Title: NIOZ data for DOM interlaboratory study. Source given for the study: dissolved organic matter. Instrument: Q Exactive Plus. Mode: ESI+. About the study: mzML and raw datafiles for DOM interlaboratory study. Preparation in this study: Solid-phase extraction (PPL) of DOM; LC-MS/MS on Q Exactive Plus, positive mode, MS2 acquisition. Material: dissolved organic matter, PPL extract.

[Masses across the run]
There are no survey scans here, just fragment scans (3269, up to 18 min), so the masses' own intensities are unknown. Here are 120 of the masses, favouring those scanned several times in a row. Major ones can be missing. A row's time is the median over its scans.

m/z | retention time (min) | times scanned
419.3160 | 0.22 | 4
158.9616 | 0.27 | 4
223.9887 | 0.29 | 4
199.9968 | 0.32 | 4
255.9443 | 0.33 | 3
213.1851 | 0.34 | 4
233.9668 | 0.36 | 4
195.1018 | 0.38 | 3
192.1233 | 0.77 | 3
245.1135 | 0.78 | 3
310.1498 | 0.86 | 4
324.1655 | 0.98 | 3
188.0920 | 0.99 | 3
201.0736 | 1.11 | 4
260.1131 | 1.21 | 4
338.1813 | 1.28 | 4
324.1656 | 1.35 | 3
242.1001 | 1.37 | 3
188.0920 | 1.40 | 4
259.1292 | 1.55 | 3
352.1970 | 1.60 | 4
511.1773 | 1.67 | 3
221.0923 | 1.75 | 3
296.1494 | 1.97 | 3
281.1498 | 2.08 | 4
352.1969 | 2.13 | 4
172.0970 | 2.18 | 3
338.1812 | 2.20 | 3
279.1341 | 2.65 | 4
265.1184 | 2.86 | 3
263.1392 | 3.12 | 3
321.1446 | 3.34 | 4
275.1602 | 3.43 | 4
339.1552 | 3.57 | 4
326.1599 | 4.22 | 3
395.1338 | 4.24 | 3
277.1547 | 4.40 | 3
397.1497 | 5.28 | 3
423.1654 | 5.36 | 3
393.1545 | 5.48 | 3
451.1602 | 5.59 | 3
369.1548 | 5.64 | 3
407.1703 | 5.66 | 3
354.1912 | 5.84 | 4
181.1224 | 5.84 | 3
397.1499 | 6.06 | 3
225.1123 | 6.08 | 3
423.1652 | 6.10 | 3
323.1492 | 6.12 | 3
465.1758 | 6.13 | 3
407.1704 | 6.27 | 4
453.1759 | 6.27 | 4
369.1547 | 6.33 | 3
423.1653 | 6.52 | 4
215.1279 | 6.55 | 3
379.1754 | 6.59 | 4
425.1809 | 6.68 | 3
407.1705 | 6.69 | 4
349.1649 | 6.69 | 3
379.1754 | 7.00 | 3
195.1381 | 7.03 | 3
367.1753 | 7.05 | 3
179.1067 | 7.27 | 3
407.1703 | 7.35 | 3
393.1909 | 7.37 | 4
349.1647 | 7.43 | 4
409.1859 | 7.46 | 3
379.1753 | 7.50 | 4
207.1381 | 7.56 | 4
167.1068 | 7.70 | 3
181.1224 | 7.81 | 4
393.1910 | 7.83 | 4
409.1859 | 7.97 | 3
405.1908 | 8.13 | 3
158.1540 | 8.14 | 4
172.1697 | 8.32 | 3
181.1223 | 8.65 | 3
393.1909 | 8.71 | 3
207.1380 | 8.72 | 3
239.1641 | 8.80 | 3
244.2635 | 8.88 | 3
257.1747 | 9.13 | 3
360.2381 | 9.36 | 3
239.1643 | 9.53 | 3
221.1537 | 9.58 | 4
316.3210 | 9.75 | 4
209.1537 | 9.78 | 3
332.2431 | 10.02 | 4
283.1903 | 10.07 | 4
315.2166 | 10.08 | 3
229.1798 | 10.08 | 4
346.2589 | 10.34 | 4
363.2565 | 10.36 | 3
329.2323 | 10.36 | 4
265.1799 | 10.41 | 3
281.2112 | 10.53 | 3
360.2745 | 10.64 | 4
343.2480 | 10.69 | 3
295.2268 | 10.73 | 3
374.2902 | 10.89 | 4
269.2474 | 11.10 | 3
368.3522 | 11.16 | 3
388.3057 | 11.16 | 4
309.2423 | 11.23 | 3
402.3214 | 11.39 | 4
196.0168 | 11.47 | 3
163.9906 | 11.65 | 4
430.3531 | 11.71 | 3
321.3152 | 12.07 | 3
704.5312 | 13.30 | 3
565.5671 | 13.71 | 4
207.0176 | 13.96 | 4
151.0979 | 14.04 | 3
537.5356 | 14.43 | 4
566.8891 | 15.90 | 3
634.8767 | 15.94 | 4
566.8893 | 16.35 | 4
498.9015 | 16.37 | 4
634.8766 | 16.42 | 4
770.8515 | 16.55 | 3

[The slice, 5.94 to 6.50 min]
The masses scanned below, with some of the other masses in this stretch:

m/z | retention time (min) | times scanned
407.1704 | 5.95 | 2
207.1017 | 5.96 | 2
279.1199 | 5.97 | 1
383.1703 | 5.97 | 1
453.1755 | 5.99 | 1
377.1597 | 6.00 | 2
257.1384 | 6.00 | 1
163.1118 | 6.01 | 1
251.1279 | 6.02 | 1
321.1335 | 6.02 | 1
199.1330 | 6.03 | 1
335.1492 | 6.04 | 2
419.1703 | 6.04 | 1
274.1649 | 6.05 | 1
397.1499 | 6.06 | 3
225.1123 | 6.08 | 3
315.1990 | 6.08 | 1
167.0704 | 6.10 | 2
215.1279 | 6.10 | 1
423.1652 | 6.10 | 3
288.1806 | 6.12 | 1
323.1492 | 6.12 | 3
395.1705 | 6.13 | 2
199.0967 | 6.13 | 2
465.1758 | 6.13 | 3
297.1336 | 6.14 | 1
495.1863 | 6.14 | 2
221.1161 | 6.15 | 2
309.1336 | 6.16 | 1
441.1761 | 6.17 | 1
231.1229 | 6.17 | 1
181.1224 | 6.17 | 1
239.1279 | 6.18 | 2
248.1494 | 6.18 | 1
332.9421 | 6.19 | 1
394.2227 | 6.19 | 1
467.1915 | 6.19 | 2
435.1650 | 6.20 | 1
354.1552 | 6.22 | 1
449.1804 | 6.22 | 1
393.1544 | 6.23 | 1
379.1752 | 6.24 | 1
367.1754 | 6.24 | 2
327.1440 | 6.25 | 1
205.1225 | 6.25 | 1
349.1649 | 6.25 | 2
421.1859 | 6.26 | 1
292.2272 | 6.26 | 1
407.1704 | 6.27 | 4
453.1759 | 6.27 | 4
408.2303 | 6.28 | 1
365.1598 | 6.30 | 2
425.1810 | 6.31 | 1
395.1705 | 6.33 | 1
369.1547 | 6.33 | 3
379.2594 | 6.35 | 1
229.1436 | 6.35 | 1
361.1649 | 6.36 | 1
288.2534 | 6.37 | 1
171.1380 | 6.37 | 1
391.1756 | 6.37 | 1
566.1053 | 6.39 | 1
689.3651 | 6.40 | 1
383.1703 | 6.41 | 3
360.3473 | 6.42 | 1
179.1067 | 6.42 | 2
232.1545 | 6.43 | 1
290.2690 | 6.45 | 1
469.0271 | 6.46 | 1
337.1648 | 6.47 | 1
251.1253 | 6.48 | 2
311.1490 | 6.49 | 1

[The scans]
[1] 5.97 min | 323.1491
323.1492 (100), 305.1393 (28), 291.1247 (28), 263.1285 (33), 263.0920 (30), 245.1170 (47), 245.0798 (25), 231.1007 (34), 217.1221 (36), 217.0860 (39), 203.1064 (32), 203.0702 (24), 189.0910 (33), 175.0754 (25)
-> C17H23O6+; most likely C17H22O6 as [M+H]+. No structure assigned. Confidence 0.87.
Peak assignments:
  175.0754 = C11H11O2+
  189.0910 = C12H13O2+
  203.0702 = C12H11O3+
  203.1064 = C13H15O2+
  217.0860 = C13H13O3+
  217.1221 = C14H17O2+
  263.0920 = C14H15O5+ loss of C3H8O
  263.1285 = C15H19O4+ loss of C2H4O2
  305.1393 = C17H21O5+ loss of H2O
  323.1492 = C17H23O6+ (precursor)

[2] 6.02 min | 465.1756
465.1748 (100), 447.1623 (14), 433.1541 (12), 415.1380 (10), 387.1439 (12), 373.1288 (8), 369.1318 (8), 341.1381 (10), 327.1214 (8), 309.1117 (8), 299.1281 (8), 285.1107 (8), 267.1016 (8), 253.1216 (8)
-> Ion formula probably C23H29O10+.

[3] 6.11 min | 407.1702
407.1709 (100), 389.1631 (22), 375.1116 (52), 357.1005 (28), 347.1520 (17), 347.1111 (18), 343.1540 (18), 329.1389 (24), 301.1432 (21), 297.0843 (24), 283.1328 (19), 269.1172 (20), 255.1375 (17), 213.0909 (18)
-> C21H27O8+; most likely C21H26O8 as [M+H]+. No structure assigned.

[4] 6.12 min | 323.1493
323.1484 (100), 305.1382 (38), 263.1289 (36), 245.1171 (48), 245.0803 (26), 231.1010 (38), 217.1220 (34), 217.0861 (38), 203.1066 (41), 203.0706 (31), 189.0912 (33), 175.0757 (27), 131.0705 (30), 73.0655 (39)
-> C17H23O6+; most likely C17H22O6 as [M+H]+. No structure assigned. Confidence 0.86.
Peak assignments:
  73.0655 = C4H9O+
  131.0705 = C6H11O3+
  175.0757 = C11H11O2+
  189.0912 = C12H13O2+
  203.0706 = C12H11O3+
  203.1066 = C13H15O2+
  217.0861 = C13H13O3+
  245.1171 = C15H17O3+ loss of C2H6O3
  263.1289 = C15H19O4+ loss of C2H4O2
  323.1484 = C17H23O6+ (precursor)

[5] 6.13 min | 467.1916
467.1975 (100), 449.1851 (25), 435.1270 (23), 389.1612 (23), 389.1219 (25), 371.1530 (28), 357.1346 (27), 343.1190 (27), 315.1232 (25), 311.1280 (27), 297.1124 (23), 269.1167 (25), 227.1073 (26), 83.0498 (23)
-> Ion formula probably C23H31O10+. Confidence 0.63.
Peak assignments:
  83.0498 = C5H7O+
  227.1073 = C15H15O2+
  315.1232 = C18H19O5+
  357.1346 = C20H21O6+
  389.1612 = C21H25O7+ loss of C2H6O3
  467.1975 = C23H31O10+ (precursor)

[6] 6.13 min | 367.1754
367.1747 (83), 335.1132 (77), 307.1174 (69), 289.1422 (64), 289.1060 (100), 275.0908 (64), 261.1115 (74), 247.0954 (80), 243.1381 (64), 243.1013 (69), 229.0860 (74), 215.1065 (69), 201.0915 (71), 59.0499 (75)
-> The ion is C19H27O7+. This scan alone may not settle the call.

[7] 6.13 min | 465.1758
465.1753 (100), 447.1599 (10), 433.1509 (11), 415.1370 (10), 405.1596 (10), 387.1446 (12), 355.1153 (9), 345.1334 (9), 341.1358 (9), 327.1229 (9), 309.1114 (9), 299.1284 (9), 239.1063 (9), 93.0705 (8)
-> The ion is C23H29O10+. Confidence 0.98.
Peak assignments:
  93.0705 = C7H9+
  299.1284 = C18H19O4+
  327.1229 = C19H19O5+
  345.1334 = C19H21O6+
  387.1446 = C21H23O7+ loss of C2H6O3
  433.1509 = C22H25O9+ loss of CH4O
  465.1753 = C23H29O10+ (precursor)

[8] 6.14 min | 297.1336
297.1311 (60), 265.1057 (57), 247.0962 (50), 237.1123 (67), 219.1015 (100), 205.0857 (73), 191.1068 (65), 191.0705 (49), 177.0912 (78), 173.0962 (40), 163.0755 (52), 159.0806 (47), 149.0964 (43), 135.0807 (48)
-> Losses from the precursor: C2H4O2 to 237.1123, C6H10O5 to 135.0807. Low-mass fragments fit 173.0962 C12H13O+, 159.0806 C11H11O+, 149.0964 C10H13O+, 135.0807 C9H11O+.

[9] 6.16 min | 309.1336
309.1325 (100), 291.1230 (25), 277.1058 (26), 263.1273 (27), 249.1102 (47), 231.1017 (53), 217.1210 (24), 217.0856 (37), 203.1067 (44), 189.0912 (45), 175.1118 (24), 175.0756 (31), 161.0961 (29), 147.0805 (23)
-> C16H21O6+; most likely C16H20O6 as [M+H]+. No structure assigned. Confidence 0.85.
Peak assignments:
  147.0805 = C10H11O+
  161.0961 = C11H13O+
  175.0756 = C11H11O2+
  175.1118 = C12H15O+
  189.0912 = C12H13O2+
  203.1067 = C13H15O2+
  217.0856 = C13H13O3+ loss of C3H8O3
  231.1017 = C14H15O3+ loss of C2H6O3
  291.1230 = C16H19O5+ loss of H2O
  309.1325 = C16H21O6+ (precursor)

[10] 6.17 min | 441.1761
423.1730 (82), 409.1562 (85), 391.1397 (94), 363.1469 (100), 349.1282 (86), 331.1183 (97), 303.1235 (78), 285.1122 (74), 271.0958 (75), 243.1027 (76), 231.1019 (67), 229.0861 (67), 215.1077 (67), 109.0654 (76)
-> C21H29O10+; most likely C21H28O10 as [M+H]+. No structure assigned. Confidence 0.90.
Peak assignments:
  109.0654 = C7H9O+
  215.1077 = C14H15O2+
  229.0861 = C14H13O3+
  231.1019 = C14H15O3+
  243.1027 = C15H15O3+
  303.1235 = C17H19O5+
  331.1183 = C18H19O6+
  391.1397 = C20H23O8+

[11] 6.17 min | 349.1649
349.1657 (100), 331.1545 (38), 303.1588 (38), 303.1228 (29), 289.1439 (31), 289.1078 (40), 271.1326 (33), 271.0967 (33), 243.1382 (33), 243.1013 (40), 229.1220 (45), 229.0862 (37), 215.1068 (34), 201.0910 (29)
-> The ion is C19H25O6+. Confidence 1.00.
Peak assignments:
  201.0910 = C13H13O2+
  215.1068 = C14H15O2+
  229.0862 = C14H13O3+
  243.1382 = C16H19O2+
  271.0967 = C16H15O4+
  289.1078 = C16H17O5+ loss of C3H8O
  289.1439 = C17H21O4+ loss of C2H4O2
  303.1228 = C17H19O5+ loss of C2H6O
  331.1545 = C19H23O5+ loss of H2O
  349.1657 = C19H25O6+ (precursor)

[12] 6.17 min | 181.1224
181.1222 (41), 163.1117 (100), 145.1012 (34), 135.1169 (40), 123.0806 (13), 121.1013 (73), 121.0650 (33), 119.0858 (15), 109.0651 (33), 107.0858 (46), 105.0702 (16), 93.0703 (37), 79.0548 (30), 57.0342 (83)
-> [M+H]+ of C11H16O2, probably Dihydroactinidiolide, CC1(C)CCCC2(C)OC(=O)C=C12. Confidence 0.79.
Ranked candidates for C11H16O2 [M+H]+:
  0.79 Dihydroactinidiolide, CC1(C)CCCC2(C)OC(=O)C=C12
  0.21 something else
Peak assignments:
  57.0342 = C3H5O+
  79.0548 = C6H7+
  93.0703 = C7H9+ loss of C4H8O2
  105.0702 = C8H9+ loss of C3H8O2
  107.0858 = C8H11+ loss of C3H6O2
  109.0651 = C7H9O+ loss of C4H8O
  119.0858 = C9H11+ loss of C2H6O2
  121.0650 = C8H9O+ loss of C3H8O
  121.1013 = C9H13+ loss of C2H4O2
  123.0806 = C8H11O+ loss of C3H6O
  135.1169 = C10H15+ loss of CH2O2
  145.1012 = C11H13+ loss of 2 H2O
  163.1117 = C11H15O+ loss of H2O
  181.1222 = C11H17O2+ (precursor)

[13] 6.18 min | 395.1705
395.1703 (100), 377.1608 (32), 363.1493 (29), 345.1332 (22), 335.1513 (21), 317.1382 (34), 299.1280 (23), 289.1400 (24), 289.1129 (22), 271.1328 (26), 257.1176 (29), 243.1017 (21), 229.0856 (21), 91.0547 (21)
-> C20H27O8+; most likely C20H26O8 as [M+H]+. No structure assigned. Confidence 0.95.
Peak assignments:
  91.0547 = C7H7+
  243.1017 = C15H15O3+
  257.1176 = C16H17O3+
  299.1280 = C18H19O4+
  377.1608 = C20H25O7+ loss of H2O
  395.1703 = C20H27O8+ (precursor)

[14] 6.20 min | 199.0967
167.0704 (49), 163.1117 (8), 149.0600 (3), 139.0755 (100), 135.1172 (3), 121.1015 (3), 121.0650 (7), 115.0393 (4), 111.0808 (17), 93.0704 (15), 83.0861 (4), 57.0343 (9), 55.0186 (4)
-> C10H15O4+; most likely C10H14O4 as [M+H]+. No structure assigned. Confidence 0.89.
Peak assignments:
  55.0186 = C3H3O+
  57.0343 = C3H5O+
  93.0704 = C7H9+
  111.0808 = C7H11O+ loss of C3H4O3
  121.0650 = C8H9O+ loss of C2H6O3
  139.0755 = C8H11O2+ loss of C2H4O2
  167.0704 = C9H11O3+ loss of CH4O

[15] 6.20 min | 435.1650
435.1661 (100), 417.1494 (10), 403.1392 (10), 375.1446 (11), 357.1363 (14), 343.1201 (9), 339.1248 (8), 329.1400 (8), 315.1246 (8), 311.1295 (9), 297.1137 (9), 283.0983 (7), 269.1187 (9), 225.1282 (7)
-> C22H27O9+; most likely C22H26O9 as [M+H]+. No structure assigned. Confidence 0.71.
Peak assignments:
  225.1282 = C16H17O+
  269.1187 = C17H17O3+
  283.0983 = C17H15O4+
  297.1137 = C18H17O4+
  311.1295 = C19H19O4+
  315.1246 = C18H19O5+
  329.1400 = C19H21O5+
  339.1248 = C20H19O5+
  375.1446 = C20H23O7+ loss of C2H4O2
  403.1392 = C21H23O8+ loss of CH4O
  435.1661 = C22H27O9+ (precursor)

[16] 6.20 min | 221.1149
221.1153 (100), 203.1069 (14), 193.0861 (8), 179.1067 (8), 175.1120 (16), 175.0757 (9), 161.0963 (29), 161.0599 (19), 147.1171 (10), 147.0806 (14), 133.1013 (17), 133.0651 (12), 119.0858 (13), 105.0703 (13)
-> C11H18NaO3+; most likely C11H18O3 as [M+Na]+. No structure assigned. Confidence 0.82.
Peak assignments:
  105.0703 = C8H9+
  119.0858 = C9H11+
  133.0651 = C9H9O+
  133.1013 = C10H13+
  147.0806 = C10H11O+
  147.1171 = C11H15+
  161.0963 = C11H13O+
  179.1067 = C11H15O2+
  221.1153 = C11H18NaO3+ (precursor)

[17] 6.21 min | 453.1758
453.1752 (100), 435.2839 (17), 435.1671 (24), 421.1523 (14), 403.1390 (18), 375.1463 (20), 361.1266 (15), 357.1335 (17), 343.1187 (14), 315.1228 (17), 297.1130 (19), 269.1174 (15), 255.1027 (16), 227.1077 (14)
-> Ion formula probably C22H29O10+. Confidence 0.84.
Peak assignments:
  227.1077 = C15H15O2+
  255.1027 = C16H15O3+
  269.1174 = C17H17O3+
  315.1228 = C18H19O5+
  343.1187 = C19H19O6+
  357.1335 = C20H21O6+
  403.1390 = C21H23O8+
  435.1671 = C22H27O9+ loss of H2O
  453.1752 = C22H29O10+ (precursor)

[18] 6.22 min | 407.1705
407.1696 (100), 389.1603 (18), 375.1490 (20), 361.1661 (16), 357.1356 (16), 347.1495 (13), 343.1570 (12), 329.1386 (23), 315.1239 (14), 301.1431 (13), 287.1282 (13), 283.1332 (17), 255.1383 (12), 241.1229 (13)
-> C21H27O8+; most likely C21H26O8 as [M+H]+. No structure assigned. Confidence 0.81.
Peak assignments:
  241.1229 = C16H17O2+
  255.1383 = C17H19O2+
  283.1332 = C18H19O3+
  287.1282 = C17H19O4+
  315.1239 = C18H19O5+ loss of C3H8O3
  329.1386 = C19H21O5+ loss of C2H6O3
  347.1495 = C19H23O6+ loss of C2H4O2
  361.1661 = C20H25O6+ loss of CH2O2
  389.1603 = C21H25O7+ loss of H2O
  407.1696 = C21H27O8+ (precursor)

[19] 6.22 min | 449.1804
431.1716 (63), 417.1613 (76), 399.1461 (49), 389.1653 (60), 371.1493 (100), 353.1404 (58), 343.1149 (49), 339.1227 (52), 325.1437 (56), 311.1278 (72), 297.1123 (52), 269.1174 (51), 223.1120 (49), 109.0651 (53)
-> Ion formula probably C23H29O9+. Confidence 0.85.
Peak assignments:
  109.0651 = C7H9O+
  223.1120 = C16H15O+
  269.1174 = C17H17O3+
  297.1123 = C18H17O4+
  311.1278 = C19H19O4+
  325.1437 = C20H21O4+
  353.1404 = C21H21O5+
  371.1493 = C21H23O6+ loss of C2H6O3
  399.1461 = C22H23O7+
  431.1716 = C23H27O8+ loss of H2O

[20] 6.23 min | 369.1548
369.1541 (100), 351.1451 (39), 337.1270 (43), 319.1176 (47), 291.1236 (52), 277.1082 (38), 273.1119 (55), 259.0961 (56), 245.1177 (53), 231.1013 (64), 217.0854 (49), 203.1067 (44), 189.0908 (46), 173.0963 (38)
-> C18H25O8+; most likely C18H24O8 as [M+H]+. No structure assigned. Confidence 0.93.
Peak assignments:
  173.0963 = C12H13O+
  189.0908 = C12H13O2+
  203.1067 = C13H15O2+
  245.1177 = C15H17O3+
  277.1082 = C15H17O5+ loss of C3H8O3
  291.1236 = C16H19O5+ loss of C2H6O3
  351.1451 = C18H23O7+ loss of H2O
  369.1541 = C18H25O8+ (precursor)

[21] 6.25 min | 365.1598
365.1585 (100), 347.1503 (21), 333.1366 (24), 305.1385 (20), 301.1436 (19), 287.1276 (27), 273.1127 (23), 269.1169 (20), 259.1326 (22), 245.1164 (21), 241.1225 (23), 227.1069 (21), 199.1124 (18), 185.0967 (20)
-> C19H25O7+; most likely C19H24O7 as [M+H]+. No structure assigned. Confidence 0.95.
Peak assignments:
  185.0967 = C13H13O+
  199.1124 = C14H15O+
  227.1069 = C15H15O2+
  241.1225 = C16H17O2+
  273.1127 = C16H17O4+ loss of C3H8O3
  301.1436 = C18H21O4+ loss of CH2O2 + H2O
  305.1385 = C17H21O5+ loss of C2H4O2
  347.1503 = C19H23O6+ loss of H2O
  365.1585 = C19H25O7+ (precursor)

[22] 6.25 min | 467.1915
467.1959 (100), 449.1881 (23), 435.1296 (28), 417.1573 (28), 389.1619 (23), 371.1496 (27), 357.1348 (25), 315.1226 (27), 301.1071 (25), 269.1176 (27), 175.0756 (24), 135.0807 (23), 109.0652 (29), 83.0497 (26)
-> Ion formula probably C23H31O10+. Confidence 0.89.
Peak assignments:
  83.0497 = C5H7O+
  109.0652 = C7H9O+
  135.0807 = C9H11O+
  175.0756 = C11H11O2+
  269.1176 = C17H17O3+
  301.1071 = C17H17O5+
  357.1348 = C20H21O6+
  371.1496 = C21H23O6+
  389.1619 = C21H25O7+ loss of C2H6O3
  467.1959 = C23H31O10+ (precursor)

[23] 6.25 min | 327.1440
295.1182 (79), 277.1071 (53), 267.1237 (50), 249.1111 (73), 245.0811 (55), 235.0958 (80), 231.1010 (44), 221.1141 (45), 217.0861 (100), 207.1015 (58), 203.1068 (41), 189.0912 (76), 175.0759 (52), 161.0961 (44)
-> C16H23O7+; most likely C16H22O7 as [M+H]+. No structure assigned. Confidence 0.90.
Peak assignments:
  161.0961 = C11H13O+
  175.0759 = C11H11O2+
  189.0912 = C12H13O2+
  203.1068 = C13H15O2+
  207.1015 = C12H15O3+
  217.0861 = C13H13O3+
  245.0811 = C14H13O4+
  267.1237 = C14H19O5+ loss of C2H4O2
  277.1071 = C15H17O5+
  295.1182 = C15H19O6+ loss of CH4O

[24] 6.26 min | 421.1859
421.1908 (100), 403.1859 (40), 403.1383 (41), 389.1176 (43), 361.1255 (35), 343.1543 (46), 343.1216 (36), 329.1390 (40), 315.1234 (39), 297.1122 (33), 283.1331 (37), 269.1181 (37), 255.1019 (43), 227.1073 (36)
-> C22H29O8+; most likely C22H28O8 as [M+H]+. No structure assigned. Confidence 0.84.
Peak assignments:
  227.1073 = C15H15O2+
  255.1019 = C16H15O3+
  269.1181 = C17H17O3+
  283.1331 = C18H19O3+
  315.1234 = C18H19O5+
  329.1390 = C19H21O5+ loss of C3H8O3
  343.1543 = C20H23O5+ loss of C2H6O3
  421.1908 = C22H29O8+ (precursor)

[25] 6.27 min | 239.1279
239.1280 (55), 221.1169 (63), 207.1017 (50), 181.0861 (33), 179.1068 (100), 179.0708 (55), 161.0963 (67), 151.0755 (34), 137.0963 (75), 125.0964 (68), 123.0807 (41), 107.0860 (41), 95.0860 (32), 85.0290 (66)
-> C13H19O4+; most likely C13H18O4 as [M+H]+. No structure assigned. Confidence 0.94.
Peak assignments:
  85.0290 = C4H5O2+
  95.0860 = C7H11+
  107.0860 = C8H11+
  123.0807 = C8H11O+
  125.0964 = C8H13O+
  137.0963 = C9H13O+
  151.0755 = C9H11O2+ loss of C4H8O2
  161.0963 = C11H13O+ loss of C2H6O3
  179.0708 = C10H11O3+ loss of C3H8O
  179.1068 = C11H15O2+ loss of C2H4O2
  181.0861 = C10H13O3+ loss of C3H6O
  207.1017 = C12H15O3+ loss of CH4O
  239.1280 = C13H19O4+ (precursor)

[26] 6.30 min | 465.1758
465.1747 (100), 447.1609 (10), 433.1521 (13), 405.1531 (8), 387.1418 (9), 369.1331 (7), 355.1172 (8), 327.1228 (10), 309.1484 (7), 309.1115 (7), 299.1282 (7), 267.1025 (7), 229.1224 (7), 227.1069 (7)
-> C23H29O10+; most likely C23H28O10 as [M+H]+. No structure assigned. Confidence 0.84.
Ranked candidates for C23H28O10 [M+H]+:
  0.04 COC(=O)C12OCC34C(CC5C(C)=CC(=O)CC5(C)C3C(O)C1O)OC(=O)C(OC(C)=O)C24 (in silico)
  0.03 COC(=O)C12CC(O)C3C4(C)C(O)C(=O)C=C(C)C4CC4OC(=O)C(OC(C)=O)C1C43CO2 (in silico)
  0.03 C=C(C)C1CC(=O)C(C(=O)OC)C2OC(C)(CC2=O)CC2OC(=O)C3(OC23)C(OC(C)=O)C1
  0.90 something else
Peak assignments:
  227.1069 = C15H15O2+
  229.1224 = C15H17O2+
  267.1025 = C17H15O3+
  299.1282 = C18H19O4+
  327.1228 = C19H19O5+
  465.1747 = C23H29O10+ (precursor)

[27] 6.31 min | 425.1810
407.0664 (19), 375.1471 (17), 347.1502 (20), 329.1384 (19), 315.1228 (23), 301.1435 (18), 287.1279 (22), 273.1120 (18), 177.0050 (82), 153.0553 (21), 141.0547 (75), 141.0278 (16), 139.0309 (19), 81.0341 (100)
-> C21H29O9+; most likely C21H28O9 as [M+H]+. No structure assigned. Confidence 0.84.
Peak assignments:
  81.0341 = C5H5O+
  141.0547 = C7H9O3+
  153.0553 = C8H9O3+
  273.1120 = C16H17O4+
  287.1279 = C17H19O4+
  301.1435 = C18H21O4+
  315.1228 = C18H19O5+
  347.1502 = C19H23O6+ loss of C2H6O3

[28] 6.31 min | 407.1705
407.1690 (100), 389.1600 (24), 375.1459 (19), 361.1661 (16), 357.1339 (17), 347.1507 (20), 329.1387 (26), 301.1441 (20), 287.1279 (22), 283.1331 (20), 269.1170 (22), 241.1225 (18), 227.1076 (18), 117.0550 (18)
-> Elutes with scan 27, and the two masses fit one molecule, C21H28O9, as [M+H]+ there and [M+H-H2O]+ here. From this scan alone: [M+H]+ of C21H26O8; a weak lead is Ailantinol A, COC(=O)C(C)C1CC(=O)OC2CC3C(C)=CC(=O)C(O)C3(C)C3C(=O)OCC213 or something close to it. Confidence 0.50.
Ranked candidates for C21H26O8 [M+H]+:
  0.13 Ailantinol A, COC(=O)C(C)C1CC(=O)OC2CC3C(C)=CC(=O)C(O)C3(C)C3C(=O)OCC213
  0.87 something else
Peak assignments:
  117.0550 = C5H9O3+
  227.1076 = C15H15O2+
  241.1225 = C16H17O2+
  283.1331 = C18H19O3+
  287.1279 = C17H19O4+
  301.1441 = C18H21O4+
  329.1387 = C19H21O5+ loss of C2H6O3
  347.1507 = C19H23O6+ loss of C2H4O2
  357.1339 = C20H21O6+
  361.1661 = C20H25O6+ loss of CH2O2
  375.1459 = C20H23O7+ loss of CH4O
  389.1600 = C21H25O7+ loss of H2O
  407.1690 = C21H27O8+ (precursor)

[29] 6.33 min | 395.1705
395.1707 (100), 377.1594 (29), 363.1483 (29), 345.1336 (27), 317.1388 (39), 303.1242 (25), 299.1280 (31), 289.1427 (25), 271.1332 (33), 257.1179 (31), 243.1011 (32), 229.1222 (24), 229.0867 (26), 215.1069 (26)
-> C20H27O8+; most likely C20H26O8 as [M+H]+. No structure assigned. Confidence 0.92.
Peak assignments:
  215.1069 = C14H15O2+
  229.0867 = C14H13O3+
  229.1222 = C15H17O2+
  257.1179 = C16H17O3+
  271.1332 = C17H19O3+
  299.1280 = C18H19O4+
  303.1242 = C17H19O5+ loss of C3H8O3
  317.1388 = C18H21O5+ loss of C2H6O3
  345.1336 = C19H21O6+
  395.1707 = C20H27O8+ (precursor)

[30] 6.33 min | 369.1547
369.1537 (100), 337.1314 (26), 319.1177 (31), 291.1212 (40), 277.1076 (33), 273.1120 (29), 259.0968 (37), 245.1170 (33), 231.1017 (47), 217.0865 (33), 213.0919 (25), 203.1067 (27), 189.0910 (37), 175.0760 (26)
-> C18H25O8+; most likely C18H24O8 as [M+H]+. No structure assigned. Confidence 0.86.
Peak assignments:
  175.0760 = C11H11O2+
  189.0910 = C12H13O2+
  203.1067 = C13H15O2+
  217.0865 = C13H13O3+
  231.1017 = C14H15O3+
  259.0968 = C15H15O4+
  277.1076 = C15H17O5+ loss of C3H8O3
  319.1177 = C17H19O6+
  369.1537 = C18H25O8+ (precursor)

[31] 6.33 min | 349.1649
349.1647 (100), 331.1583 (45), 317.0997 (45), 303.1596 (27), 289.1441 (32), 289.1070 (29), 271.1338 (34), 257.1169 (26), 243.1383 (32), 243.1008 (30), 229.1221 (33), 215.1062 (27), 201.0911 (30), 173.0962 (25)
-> C19H25O6+; most likely C19H24O6 as [M+H]+. No structure assigned. Confidence 0.72.
Ranked candidates for C19H24O6 [M+H]+:
  0.06 Wortmannine A, COCC1OC(=O)CC2C(=O)C3=C(C(O)CC4(C)C(=O)CCC34)C12C
  0.04 CC(C)C1OC(=O)C=C2C3(C)CCC(O)C4(C)C(=O)OC(C34)C3OC213
  0.90 something else
Peak assignments:
  173.0962 = C12H13O+
  201.0911 = C13H13O2+
  229.1221 = C15H17O2+
  243.1383 = C16H19O2+
  271.1338 = C17H19O3+ loss of C2H6O3
  289.1070 = C16H17O5+ loss of C3H8O
  289.1441 = C17H21O4+ loss of C2H4O2
  303.1596 = C18H23O4+ loss of CH2O2
  349.1647 = C19H25O6+ (precursor)

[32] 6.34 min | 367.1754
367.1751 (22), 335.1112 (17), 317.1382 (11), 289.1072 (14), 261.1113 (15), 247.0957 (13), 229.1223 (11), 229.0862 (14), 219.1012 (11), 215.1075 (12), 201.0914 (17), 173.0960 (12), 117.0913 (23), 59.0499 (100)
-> C19H27O7+; most likely C19H26O7 as [M+H]+. No structure assigned. Confidence 0.90.
Peak assignments:
  59.0499 = C3H7O+
  117.0913 = C6H13O2+
  173.0960 = C12H13O+
  201.0914 = C13H13O2+
  215.1075 = C14H15O2+
  229.1223 = C15H17O2+
  289.1072 = C16H17O5+
  367.1751 = C19H27O7+ (precursor)

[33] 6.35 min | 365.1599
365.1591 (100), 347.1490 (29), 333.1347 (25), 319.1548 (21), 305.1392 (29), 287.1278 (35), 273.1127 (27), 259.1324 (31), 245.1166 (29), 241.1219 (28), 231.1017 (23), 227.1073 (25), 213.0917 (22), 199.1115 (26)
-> C19H25O7+; most likely C19H24O7 as [M+H]+. No structure assigned. Confidence 0.86.
Peak assignments:
  199.1115 = C14H15O+
  213.0917 = C14H13O2+
  227.1073 = C15H15O2+
  231.1017 = C14H15O3+
  273.1127 = C16H17O4+ loss of C3H8O3
  287.1278 = C17H19O4+ loss of C2H6O3
  305.1392 = C17H21O5+ loss of C2H4O2
  319.1548 = C18H23O5+ loss of CH2O2
  333.1347 = C18H21O6+ loss of CH4O
  365.1591 = C19H25O7+ (precursor)

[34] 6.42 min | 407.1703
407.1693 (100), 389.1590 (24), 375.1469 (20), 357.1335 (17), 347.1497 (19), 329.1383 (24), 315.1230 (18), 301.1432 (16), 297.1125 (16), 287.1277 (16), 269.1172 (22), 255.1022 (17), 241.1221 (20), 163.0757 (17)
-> Elutes with scan 27, and the two masses fit one molecule, C21H28O9, as [M+H]+ there and [M+H-H2O]+ here. That would make the ion C21H27O8+.
Peak assignments:
  163.0757 = C10H11O2+
  241.1221 = C16H17O2+
  255.1022 = C16H15O3+
  269.1172 = C17H17O3+
  297.1125 = C18H17O4+
  315.1230 = C18H19O5+ loss of C3H8O3
  347.1497 = C19H23O6+ loss of C2H4O2
  357.1335 = C20H21O6+
  407.1693 = C21H27O8+ (precursor)

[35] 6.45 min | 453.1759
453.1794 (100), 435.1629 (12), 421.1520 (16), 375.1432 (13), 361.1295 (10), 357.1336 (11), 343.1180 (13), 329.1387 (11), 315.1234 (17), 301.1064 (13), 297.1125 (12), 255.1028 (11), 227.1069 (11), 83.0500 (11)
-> C22H29O10+; most likely C22H28O10 as [M+H]+. No structure assigned. Confidence 0.92.
Peak assignments:
  83.0500 = C5H7O+
  227.1069 = C15H15O2+
  255.1028 = C16H15O3+
  315.1234 = C18H19O5+
  329.1387 = C19H21O5+
  343.1180 = C19H19O6+
  357.1336 = C20H21O6+
  361.1295 = C19H21O7+ loss of C3H8O3
  453.1794 = C22H29O10+ (precursor)

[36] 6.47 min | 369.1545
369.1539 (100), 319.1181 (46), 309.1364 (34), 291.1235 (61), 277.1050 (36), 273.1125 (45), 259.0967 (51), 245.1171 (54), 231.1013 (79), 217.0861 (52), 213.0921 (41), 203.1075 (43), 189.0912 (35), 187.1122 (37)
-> C18H25O8+; most likely C18H24O8 as [M+H]+. No structure assigned. Confidence 0.84.
Peak assignments:
  187.1122 = C13H15O+
  189.0912 = C12H13O2+
  203.1075 = C13H15O2+
  217.0861 = C13H13O3+
  245.1171 = C15H17O3+
  259.0967 = C15H15O4+
  273.1125 = C16H17O4+
  291.1235 = C16H19O5+ loss of C2H6O3
  319.1181 = C17H19O6+
  369.1539 = C18H25O8+ (precursor)

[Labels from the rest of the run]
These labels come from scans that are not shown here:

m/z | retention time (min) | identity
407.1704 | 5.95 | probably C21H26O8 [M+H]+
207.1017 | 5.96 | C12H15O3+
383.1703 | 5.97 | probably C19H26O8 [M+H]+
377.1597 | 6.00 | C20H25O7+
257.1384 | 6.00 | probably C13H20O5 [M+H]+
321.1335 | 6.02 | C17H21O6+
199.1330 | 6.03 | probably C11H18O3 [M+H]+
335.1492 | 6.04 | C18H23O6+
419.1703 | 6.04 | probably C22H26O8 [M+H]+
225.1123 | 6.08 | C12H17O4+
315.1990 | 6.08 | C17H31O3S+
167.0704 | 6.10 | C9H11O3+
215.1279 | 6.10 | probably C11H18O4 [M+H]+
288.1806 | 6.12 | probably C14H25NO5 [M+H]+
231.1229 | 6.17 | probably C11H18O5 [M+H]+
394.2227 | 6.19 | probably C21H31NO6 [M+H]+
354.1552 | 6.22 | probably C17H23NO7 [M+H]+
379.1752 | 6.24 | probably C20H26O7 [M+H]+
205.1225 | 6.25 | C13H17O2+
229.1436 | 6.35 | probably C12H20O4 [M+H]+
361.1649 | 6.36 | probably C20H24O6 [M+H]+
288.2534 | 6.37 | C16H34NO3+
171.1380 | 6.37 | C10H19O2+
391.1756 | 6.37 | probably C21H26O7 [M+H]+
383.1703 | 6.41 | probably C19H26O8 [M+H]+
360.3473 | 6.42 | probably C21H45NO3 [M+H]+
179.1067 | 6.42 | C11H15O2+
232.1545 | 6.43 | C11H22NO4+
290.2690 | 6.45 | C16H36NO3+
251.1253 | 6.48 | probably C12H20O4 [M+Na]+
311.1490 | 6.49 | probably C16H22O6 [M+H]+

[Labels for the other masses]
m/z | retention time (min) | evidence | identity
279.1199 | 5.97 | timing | probably [M+Na]+ of the molecule that gives 257.1384 (C13H20O5)
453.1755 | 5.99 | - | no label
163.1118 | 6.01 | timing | probably [M+H-2H2O]+ of the molecule that gives 199.1330 (C11H18O3)
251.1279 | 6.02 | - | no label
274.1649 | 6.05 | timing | probably [M+NH4]+ of the molecule that gives 257.1384 (C13H20O5)
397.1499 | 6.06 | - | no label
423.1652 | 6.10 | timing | probably [M+H-H2O]+ of the molecule that gives 441.1761 (C21H28O10)
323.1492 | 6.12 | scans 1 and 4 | probably C17H22O6 [M+H]+
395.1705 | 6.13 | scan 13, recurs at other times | probably C20H26O8 [M+H]+ (perhaps background, or a peak's tail)
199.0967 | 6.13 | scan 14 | probably C10H14O4 [M+H]+
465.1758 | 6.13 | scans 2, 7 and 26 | probably C23H28O10 [M+H]+
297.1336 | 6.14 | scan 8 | no label
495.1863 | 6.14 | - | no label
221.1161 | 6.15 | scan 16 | probably C11H18O3 [M+Na]+
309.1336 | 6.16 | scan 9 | probably C16H20O6 [M+H]+
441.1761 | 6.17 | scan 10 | probably C21H28O10 [M+H]+
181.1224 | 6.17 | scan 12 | likely Dihydroactinidiolide, C11H16O2 [M+H]+
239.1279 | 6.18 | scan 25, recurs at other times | probably C13H18O4 [M+H]+ (perhaps background, or a peak's tail)
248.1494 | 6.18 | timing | probably [M+NH4]+ of the molecule that gives 231.1229 (C11H18O5)
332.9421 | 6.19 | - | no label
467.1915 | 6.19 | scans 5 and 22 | tentatively C23H31O10+
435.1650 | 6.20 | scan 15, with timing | probably [M+H-H2O]+ of the molecule that gives 453.1759 (C22H28O10)
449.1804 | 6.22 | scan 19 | tentatively C23H29O9+
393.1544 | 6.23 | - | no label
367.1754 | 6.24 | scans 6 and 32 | probably C19H26O7 [M+H]+
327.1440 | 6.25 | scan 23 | probably C16H22O7 [M+H]+
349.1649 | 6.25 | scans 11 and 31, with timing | probably [M+H-H2O]+ of the molecule that gives 367.1754 (C19H26O7)
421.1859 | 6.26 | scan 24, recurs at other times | probably C22H28O8 [M+H]+ (perhaps background, or a peak's tail)
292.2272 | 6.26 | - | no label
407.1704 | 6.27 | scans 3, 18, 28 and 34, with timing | tentatively Ailantinol A or an isomer, C21H26O8 [M+H]+, though it may just be [M+H-H2O]+ of the molecule that gives 425.1810 (C21H28O9)
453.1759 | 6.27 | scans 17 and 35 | probably C22H28O10 [M+H]+
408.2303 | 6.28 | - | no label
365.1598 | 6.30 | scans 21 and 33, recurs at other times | probably C19H24O7 [M+H]+ (perhaps background, or a peak's tail)
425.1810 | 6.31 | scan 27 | probably C21H28O9 [M+H]+
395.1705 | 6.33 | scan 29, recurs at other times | probably C20H26O8 [M+H]+ (perhaps background, or a peak's tail)
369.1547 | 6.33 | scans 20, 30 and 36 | probably C18H24O8 [M+H]+
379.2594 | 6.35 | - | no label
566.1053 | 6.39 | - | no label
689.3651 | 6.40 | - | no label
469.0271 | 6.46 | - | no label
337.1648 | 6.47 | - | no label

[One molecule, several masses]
- At 6.00 min, 3 masses probably come from one molecule, C13H20O5: 257.1384 [M+H]+, 279.1199 [M+Na]+ and 274.1649 [M+NH4]+.
- At 6.03 min, 2 masses probably come from one molecule, C11H18O3: 199.1330 [M+H]+ and 163.1118 [M+H-2H2O]+.
- At 6.17 min, 2 masses probably come from one molecule, C21H28O10: 441.1761 [M+H]+ and 423.1652 [M+H-H2O]+.
- At 6.17 min, 2 masses probably come from one molecule, C11H18O5: 231.1229 [M+H]+ and 248.1494 [M+NH4]+.
- At 6.24 min, 2 masses probably come from one molecule, C19H26O7: 367.1754 [M+H]+ and 349.1649 [M+H-H2O]+.
- At 6.27 min, 2 masses probably come from one molecule, C22H28O10: 453.1759 [M+H]+ and 435.1650 [M+H-H2O]+.